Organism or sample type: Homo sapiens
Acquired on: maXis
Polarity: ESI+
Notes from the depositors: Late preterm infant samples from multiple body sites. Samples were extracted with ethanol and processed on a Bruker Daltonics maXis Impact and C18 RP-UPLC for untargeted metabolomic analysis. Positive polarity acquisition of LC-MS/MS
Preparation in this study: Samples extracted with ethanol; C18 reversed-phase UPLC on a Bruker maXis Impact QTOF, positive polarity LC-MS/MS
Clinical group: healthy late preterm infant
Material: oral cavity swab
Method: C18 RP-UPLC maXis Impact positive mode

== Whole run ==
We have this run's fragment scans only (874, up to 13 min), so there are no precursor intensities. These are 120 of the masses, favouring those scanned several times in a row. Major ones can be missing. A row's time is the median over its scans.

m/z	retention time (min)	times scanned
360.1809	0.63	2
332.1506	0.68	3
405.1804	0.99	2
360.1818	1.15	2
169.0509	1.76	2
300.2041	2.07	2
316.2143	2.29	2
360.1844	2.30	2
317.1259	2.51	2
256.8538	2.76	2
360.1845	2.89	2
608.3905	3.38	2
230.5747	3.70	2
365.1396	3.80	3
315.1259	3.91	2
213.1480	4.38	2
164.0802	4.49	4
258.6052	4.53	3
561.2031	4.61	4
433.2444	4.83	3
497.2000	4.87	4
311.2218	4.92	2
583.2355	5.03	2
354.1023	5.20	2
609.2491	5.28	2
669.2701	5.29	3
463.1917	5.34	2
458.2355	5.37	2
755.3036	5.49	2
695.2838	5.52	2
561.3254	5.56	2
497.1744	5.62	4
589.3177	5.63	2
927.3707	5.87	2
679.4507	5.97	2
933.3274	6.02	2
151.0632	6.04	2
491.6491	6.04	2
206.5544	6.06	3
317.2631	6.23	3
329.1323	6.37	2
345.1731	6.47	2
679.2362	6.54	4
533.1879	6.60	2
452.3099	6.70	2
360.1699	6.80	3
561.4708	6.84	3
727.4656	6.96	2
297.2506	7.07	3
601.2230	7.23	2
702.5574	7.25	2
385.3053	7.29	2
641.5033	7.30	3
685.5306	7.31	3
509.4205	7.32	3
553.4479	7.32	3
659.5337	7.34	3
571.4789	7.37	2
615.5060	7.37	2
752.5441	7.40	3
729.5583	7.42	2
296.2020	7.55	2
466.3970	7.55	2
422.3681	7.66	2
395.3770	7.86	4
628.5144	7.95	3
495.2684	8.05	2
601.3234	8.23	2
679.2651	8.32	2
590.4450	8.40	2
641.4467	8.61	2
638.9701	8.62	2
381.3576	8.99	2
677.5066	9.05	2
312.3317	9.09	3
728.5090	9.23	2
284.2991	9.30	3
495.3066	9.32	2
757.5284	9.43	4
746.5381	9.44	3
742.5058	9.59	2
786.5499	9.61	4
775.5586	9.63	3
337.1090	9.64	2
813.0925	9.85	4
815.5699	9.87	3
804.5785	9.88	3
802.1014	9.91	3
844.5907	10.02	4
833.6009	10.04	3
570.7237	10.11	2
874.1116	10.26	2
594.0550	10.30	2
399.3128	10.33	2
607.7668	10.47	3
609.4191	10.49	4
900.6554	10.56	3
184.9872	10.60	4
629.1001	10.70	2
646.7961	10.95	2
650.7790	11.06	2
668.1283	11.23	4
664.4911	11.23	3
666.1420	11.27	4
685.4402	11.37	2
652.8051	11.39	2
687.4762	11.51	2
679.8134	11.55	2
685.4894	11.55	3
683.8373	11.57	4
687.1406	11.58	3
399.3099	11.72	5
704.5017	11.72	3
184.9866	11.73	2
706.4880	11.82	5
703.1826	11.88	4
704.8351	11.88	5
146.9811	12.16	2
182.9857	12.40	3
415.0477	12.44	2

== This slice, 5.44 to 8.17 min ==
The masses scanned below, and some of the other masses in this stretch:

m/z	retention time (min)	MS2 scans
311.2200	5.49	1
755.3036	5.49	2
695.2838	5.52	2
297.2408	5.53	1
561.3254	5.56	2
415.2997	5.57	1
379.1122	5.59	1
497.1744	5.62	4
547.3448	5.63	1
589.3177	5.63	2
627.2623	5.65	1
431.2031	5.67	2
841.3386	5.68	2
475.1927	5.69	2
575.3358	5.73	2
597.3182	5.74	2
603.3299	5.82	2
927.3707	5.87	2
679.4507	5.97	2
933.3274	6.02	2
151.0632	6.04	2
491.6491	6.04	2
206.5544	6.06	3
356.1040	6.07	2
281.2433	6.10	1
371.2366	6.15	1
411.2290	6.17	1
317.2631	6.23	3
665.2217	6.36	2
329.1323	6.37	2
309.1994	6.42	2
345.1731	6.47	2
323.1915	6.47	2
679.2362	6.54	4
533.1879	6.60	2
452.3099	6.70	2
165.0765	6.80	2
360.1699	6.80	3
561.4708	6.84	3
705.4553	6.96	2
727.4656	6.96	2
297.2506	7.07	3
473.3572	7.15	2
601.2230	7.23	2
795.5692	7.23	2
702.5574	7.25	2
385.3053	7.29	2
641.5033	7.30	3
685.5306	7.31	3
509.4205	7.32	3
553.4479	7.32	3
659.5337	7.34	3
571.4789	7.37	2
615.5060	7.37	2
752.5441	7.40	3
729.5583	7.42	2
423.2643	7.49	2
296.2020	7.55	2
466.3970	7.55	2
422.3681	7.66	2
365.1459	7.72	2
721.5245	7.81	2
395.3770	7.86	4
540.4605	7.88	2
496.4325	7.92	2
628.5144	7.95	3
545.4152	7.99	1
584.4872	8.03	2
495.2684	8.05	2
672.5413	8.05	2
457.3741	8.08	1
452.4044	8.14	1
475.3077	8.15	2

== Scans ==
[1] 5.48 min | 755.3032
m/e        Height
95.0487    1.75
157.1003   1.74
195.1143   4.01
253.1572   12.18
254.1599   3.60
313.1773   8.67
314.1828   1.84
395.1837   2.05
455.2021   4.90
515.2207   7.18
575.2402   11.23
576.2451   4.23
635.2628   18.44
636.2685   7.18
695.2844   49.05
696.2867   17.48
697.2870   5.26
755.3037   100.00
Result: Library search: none. No formula scored well. Mass differences fit C2H4O2 to 695.2844, C6H12O6 to 575.2402.

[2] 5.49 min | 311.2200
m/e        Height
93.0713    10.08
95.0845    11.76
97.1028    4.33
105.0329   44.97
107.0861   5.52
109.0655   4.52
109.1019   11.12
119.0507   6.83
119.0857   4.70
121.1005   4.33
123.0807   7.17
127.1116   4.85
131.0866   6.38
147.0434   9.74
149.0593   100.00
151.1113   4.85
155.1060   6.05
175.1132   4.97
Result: Ion formula probably C18H31O4+. This scan alone may not settle the call. (p = 0.90).
Assigned peaks: 93.0713 C7H9+; 95.0845 C7H11+; 97.1028 C7H13+; 105.0329 C7H5O+; 107.0861 C8H11+; 109.0655 C7H9O+; 109.1019 C8H13+; 119.0507 C8H7O+; 119.0857 C9H11+; 121.1005 C9H13+; 123.0807 C8H11O+; 127.1116 C8H15O+; 131.0866 C10H11+; 147.0434 C9H7O2+; 149.0593 C9H9O2+; 151.1113 C10H15O+

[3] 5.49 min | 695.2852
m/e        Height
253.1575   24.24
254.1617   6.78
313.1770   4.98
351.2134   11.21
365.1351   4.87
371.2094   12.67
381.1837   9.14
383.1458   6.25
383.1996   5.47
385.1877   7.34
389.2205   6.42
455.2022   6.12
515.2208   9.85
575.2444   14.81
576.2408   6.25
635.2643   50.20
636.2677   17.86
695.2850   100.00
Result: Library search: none. No formula scored well. Mass differences fit C2H4O2 to 635.2643, C6H12O6 to 515.2208.

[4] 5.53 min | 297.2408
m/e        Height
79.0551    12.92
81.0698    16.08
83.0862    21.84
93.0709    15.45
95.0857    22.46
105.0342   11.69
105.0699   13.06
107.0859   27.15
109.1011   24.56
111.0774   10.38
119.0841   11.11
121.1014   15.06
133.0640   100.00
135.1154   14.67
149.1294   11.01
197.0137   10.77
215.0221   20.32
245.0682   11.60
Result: The ion is C18H33O3+. This scan alone may not settle the call. (p = 0.95).
Assigned peaks: 79.0551 C6H7+; 81.0698 C6H9+; 83.0862 C6H11+; 93.0709 C7H9+; 95.0857 C7H11+; 105.0342 C7H5O+; 105.0699 C8H9+; 107.0859 C8H11+; 109.1011 C8H13+; 121.1014 C9H13+; 133.0640 C9H9O+

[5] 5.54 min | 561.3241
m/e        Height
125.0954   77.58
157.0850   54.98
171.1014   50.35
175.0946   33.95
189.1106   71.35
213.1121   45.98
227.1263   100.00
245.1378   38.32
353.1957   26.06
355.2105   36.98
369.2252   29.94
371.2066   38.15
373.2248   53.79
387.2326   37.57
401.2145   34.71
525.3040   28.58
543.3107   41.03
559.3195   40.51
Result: Ion formula probably C28H49O11+. This scan alone may not settle the call. (p = 0.88).
Assigned peaks: 125.0954 C8H13O+; 171.1014 C9H15O3+; 213.1121 C11H17O4+; 245.1378 C12H21O5+; 353.1957 C19H29O6+; 355.2105 C19H31O6+; 371.2066 C19H31O7+; 373.2248 C19H33O7+; 525.3040 C28H45O9+ (loss of 2 H2O)

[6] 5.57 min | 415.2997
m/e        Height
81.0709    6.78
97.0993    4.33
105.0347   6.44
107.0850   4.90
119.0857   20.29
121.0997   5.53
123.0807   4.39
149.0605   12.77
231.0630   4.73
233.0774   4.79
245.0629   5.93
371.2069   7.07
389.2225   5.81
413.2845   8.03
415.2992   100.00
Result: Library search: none. Formula candidates: C22H43N2O3S+, score 0.15.

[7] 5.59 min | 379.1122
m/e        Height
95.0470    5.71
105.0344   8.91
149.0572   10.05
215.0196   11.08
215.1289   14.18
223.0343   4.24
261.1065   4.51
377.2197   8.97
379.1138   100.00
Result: Ion formula probably C20H20NaO6+. This scan alone may not settle the call.

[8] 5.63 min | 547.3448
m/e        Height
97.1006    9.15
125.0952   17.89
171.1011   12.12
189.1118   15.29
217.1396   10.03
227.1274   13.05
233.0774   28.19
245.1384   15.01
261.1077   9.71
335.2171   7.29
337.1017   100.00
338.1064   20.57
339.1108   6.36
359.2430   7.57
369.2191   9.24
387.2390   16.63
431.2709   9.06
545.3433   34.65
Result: Ion formula probably C28H51O10+. This scan alone may not settle the call.

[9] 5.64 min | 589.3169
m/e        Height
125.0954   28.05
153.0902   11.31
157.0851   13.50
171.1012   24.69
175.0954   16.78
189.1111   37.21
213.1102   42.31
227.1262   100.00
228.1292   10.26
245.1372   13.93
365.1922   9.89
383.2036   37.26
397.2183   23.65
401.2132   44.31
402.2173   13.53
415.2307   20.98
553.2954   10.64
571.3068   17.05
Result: Ion formula probably C29H49O12+. Another ion of the same compound would help confirm this.

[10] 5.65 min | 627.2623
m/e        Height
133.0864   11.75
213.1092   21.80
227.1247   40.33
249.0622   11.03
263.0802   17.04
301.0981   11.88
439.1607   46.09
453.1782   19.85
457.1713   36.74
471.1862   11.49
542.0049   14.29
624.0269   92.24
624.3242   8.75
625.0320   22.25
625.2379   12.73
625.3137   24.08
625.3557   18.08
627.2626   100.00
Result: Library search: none. No formula scored well.

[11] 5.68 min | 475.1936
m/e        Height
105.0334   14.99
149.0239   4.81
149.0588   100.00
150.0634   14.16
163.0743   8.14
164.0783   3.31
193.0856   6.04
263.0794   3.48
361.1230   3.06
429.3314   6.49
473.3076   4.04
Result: Ion formula probably C25H31O9+. Another ion of the same compound would help confirm this.

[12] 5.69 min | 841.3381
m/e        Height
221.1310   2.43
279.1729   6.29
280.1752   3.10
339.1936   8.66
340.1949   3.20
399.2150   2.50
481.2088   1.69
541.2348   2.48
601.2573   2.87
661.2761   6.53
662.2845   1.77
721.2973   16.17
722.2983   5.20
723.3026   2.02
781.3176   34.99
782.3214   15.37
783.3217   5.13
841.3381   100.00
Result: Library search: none. No formula scored well. Mass differences fit C2H4O2 to 781.3176, C6H12O6 to 661.2761.

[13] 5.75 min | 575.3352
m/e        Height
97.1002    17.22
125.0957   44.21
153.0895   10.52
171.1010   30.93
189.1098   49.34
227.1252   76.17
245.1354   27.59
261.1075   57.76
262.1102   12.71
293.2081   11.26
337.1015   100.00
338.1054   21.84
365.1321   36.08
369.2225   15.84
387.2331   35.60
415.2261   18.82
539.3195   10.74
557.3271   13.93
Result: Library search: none. No formula scored well. Mass differences fit H2O to 557.3271, 2 H2O to 539.3195. Fragments with one fitting formula: 97.1002 C7H13+.

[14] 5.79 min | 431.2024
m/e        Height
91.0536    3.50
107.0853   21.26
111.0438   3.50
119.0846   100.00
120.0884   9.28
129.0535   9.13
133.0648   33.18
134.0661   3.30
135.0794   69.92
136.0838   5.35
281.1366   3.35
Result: The ion is C24H31O7+. This scan alone may not settle the call.

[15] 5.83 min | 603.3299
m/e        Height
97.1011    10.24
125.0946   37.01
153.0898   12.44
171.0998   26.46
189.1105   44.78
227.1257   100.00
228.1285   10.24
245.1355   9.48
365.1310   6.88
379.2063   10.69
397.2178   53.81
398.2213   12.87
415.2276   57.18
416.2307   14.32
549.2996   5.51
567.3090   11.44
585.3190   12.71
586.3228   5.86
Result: Ion formula probably C30H49O12+. The selected precursor is its M+2 isotope peak.

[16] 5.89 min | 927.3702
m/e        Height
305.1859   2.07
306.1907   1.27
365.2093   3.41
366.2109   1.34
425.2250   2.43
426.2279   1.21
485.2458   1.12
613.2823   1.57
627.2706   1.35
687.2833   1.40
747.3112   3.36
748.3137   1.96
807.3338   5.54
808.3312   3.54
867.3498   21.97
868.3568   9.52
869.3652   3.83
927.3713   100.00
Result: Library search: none. No formula scored well. Mass differences fit C2H4O2 to 867.3498, C6H12O6 to 747.3112.

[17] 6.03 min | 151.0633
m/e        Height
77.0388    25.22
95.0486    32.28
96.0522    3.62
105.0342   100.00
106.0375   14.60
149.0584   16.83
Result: C6H7N4O+; most likely C6H6N4O as [M+H]+. No structure assigned. This scan alone may not settle the call. (p = 0.78)

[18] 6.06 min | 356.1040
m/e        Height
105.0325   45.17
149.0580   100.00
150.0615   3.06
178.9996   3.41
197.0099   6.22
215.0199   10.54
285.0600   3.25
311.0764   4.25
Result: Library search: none. Formula candidates: C16H17F3N3OS+, score 0.89. Top candidate: [M+H]+ of C16H16F3N3OS.

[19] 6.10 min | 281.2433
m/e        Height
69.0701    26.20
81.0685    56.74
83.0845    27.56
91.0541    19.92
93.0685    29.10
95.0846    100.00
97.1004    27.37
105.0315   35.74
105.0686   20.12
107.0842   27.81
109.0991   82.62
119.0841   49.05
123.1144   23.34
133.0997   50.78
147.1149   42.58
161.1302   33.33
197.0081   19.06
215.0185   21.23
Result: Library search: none. No formula scored well. Fragments with one fitting formula: 83.0845 C6H11+, 69.0701 C5H9+.

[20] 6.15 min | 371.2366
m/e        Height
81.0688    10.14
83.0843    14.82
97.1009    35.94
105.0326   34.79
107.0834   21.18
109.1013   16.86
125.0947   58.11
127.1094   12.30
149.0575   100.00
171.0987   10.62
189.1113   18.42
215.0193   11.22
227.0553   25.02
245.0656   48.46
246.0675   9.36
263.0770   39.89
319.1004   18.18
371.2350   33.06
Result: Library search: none. No formula scored well. Fragments with one fitting formula: 97.1009 C7H13+, 83.0843 C6H11+.

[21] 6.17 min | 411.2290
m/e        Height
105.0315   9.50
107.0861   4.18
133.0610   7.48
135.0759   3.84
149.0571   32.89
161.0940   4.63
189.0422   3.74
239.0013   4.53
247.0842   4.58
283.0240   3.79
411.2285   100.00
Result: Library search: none. Formula candidates: C24H31N2O4+, score 0.47.

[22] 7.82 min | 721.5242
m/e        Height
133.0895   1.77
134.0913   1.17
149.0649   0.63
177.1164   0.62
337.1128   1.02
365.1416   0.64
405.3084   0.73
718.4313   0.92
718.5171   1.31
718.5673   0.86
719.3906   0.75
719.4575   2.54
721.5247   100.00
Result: Ion formula probably C40H74NaO9+. Another ion of the same compound would help confirm this.

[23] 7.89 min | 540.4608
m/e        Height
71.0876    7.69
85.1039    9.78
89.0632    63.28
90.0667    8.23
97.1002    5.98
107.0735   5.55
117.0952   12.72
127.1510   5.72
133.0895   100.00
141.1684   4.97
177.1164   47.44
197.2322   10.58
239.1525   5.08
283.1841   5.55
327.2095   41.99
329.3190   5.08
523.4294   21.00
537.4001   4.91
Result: Ion formula probably C32H62NO5+. This scan alone may not settle the call.

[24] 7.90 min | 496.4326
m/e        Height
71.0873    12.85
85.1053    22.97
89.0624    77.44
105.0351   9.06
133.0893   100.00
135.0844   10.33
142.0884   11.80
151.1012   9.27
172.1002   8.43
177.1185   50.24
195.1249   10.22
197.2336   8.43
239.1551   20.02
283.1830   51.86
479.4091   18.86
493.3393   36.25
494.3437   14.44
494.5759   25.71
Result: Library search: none. No formula scored well. Mass differences fit NH3 to 479.4091. Fragments with one fitting formula: 71.0873 C5H11+.

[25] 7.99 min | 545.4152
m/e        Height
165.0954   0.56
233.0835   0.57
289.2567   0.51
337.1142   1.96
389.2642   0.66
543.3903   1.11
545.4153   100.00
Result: Ion formula probably C32H58NaO5+. Another ion of the same compound would help confirm this.

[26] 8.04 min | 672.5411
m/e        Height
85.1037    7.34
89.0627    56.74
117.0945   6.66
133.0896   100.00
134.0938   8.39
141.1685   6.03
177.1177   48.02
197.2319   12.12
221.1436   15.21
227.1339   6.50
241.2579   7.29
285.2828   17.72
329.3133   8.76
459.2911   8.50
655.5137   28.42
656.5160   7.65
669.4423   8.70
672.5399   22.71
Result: Ion formula probably C38H74NO8+. This scan alone may not settle the call. (p = 0.73).
Assigned peaks: 85.1037 C6H13+; 285.2828 C18H37O2+; 655.5137 C38H71O8+ (loss of NH3); 672.5399 precursor

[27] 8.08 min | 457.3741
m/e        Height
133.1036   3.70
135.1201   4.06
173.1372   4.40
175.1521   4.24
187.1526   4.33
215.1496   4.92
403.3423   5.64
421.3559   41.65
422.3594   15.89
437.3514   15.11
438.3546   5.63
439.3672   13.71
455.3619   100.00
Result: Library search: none. No formula scored well. Mass differences fit H2O to 439.3672, 2 H2O to 421.3559.

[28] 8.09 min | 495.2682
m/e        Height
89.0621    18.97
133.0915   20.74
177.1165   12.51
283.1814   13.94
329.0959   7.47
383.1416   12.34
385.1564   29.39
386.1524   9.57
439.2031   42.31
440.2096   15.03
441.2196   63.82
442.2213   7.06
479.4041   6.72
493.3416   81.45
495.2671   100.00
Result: Ion formula probably C30H40O4P+. This scan alone may not settle the call. (p = 0.77).
Candidates for C30H39O4P [M+H]+, with the chance of each: tris(4-tert-butylphenyl) phosphate, CC(C)(C)c1ccc(OP(=O)(Oc2ccc(C(C)(C)C)cc2)Oc2ccc(C(C)(C)C)cc2)cc1 0.25; tris[4-(2-methylpropyl)phenyl] phosphate, CC(C)Cc1ccc(OP(=O)(Oc2ccc(CC(C)C)cc2)Oc2ccc(CC(C)C)cc2)cc1 0.09; Tris(tert-butylphenyl) phosphate, CC(C)(C)c1ccccc1OP(=O)(Oc1ccccc1C(C)(C)C)Oc1ccccc1C(C)(C)C 0.04; not listed 0.62
Assigned peaks: 329.0959 C18H18O4P+; 383.1416 C22H24O4P+; 385.1564 C22H26O4P+; 439.2031 C26H32O4P+ (loss of C4H8); 441.2196 C26H34O4P+ (loss of C4H6); 495.2671 precursor

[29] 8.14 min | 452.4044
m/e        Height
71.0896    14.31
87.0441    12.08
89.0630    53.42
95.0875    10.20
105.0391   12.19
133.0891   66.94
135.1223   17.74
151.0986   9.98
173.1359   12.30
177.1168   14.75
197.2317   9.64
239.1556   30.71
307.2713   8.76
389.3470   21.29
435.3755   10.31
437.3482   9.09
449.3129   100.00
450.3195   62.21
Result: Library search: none. No formula scored well. Fragments with one fitting formula: 95.0875 C7H11+, 87.0441 C4H7O2+.

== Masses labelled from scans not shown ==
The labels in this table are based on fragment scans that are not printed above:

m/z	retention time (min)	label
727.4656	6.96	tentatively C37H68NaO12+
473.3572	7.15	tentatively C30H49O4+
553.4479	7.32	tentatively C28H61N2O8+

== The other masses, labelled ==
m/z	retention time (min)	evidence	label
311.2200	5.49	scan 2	tentatively C18H31O4+
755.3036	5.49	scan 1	unlabelled
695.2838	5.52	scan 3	unlabelled
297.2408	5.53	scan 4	probably C18H33O3+
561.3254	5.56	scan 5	tentatively C28H49O11+
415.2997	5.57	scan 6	unlabelled
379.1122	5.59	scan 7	tentatively C20H20NaO6+
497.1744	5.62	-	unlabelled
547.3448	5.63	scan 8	tentatively C28H51O10+
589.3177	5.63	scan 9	tentatively C29H49O12+
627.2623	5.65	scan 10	unlabelled
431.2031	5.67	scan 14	probably C24H31O7+
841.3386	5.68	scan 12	unlabelled
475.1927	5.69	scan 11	tentatively C25H31O9+
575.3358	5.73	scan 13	unlabelled
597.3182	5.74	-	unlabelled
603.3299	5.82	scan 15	perhaps an isotope peak of C30H49O12+
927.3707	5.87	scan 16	unlabelled
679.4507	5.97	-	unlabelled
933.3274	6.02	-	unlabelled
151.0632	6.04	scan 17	probably C6H6N4O [M+H]+
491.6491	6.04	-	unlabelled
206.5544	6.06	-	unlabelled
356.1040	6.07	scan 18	unlabelled
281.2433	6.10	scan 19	unlabelled
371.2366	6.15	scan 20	unlabelled
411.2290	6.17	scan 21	unlabelled
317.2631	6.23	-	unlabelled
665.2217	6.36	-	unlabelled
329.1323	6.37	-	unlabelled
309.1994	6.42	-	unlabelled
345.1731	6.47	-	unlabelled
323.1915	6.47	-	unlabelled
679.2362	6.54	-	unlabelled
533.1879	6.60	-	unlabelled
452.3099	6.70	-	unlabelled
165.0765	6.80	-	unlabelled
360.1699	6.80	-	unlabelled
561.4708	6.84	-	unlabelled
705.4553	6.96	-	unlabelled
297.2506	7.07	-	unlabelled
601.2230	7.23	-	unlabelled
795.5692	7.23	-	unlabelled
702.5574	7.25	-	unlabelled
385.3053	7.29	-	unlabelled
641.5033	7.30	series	likely a PEG-type polymer or detergent, in a series with steps of C2H4O
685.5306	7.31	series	likely a PEG-type polymer or detergent, in a series with steps of C2H4O
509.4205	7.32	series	likely a PEG-type polymer or detergent, in a series with steps of C2H4O
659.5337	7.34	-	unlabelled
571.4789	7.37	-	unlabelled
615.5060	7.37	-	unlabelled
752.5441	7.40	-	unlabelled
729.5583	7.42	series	likely a PEG-type polymer or detergent, in a series with steps of C2H4O
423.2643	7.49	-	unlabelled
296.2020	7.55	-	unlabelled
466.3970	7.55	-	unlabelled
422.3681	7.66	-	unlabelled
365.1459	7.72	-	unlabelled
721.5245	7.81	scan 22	tentatively C40H74NaO9+
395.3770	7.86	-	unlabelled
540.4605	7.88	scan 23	tentatively C32H62NO5+, in a PEG-type series, so probably a contaminant
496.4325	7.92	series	likely a PEG-type polymer or detergent, in a series with steps of C2H4O
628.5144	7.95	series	likely a PEG-type polymer or detergent, in a series with steps of C2H4O
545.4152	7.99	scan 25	tentatively C32H58NaO5+
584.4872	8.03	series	likely a PEG-type polymer or detergent, in a series with steps of C2H4O
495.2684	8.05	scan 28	tentatively C30H40O4P+
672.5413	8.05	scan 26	tentatively C38H74NO8+, in a PEG-type series, so probably a contaminant
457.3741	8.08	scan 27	unlabelled
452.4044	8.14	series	likely a PEG-type polymer or detergent, in a series with steps of C2H4O
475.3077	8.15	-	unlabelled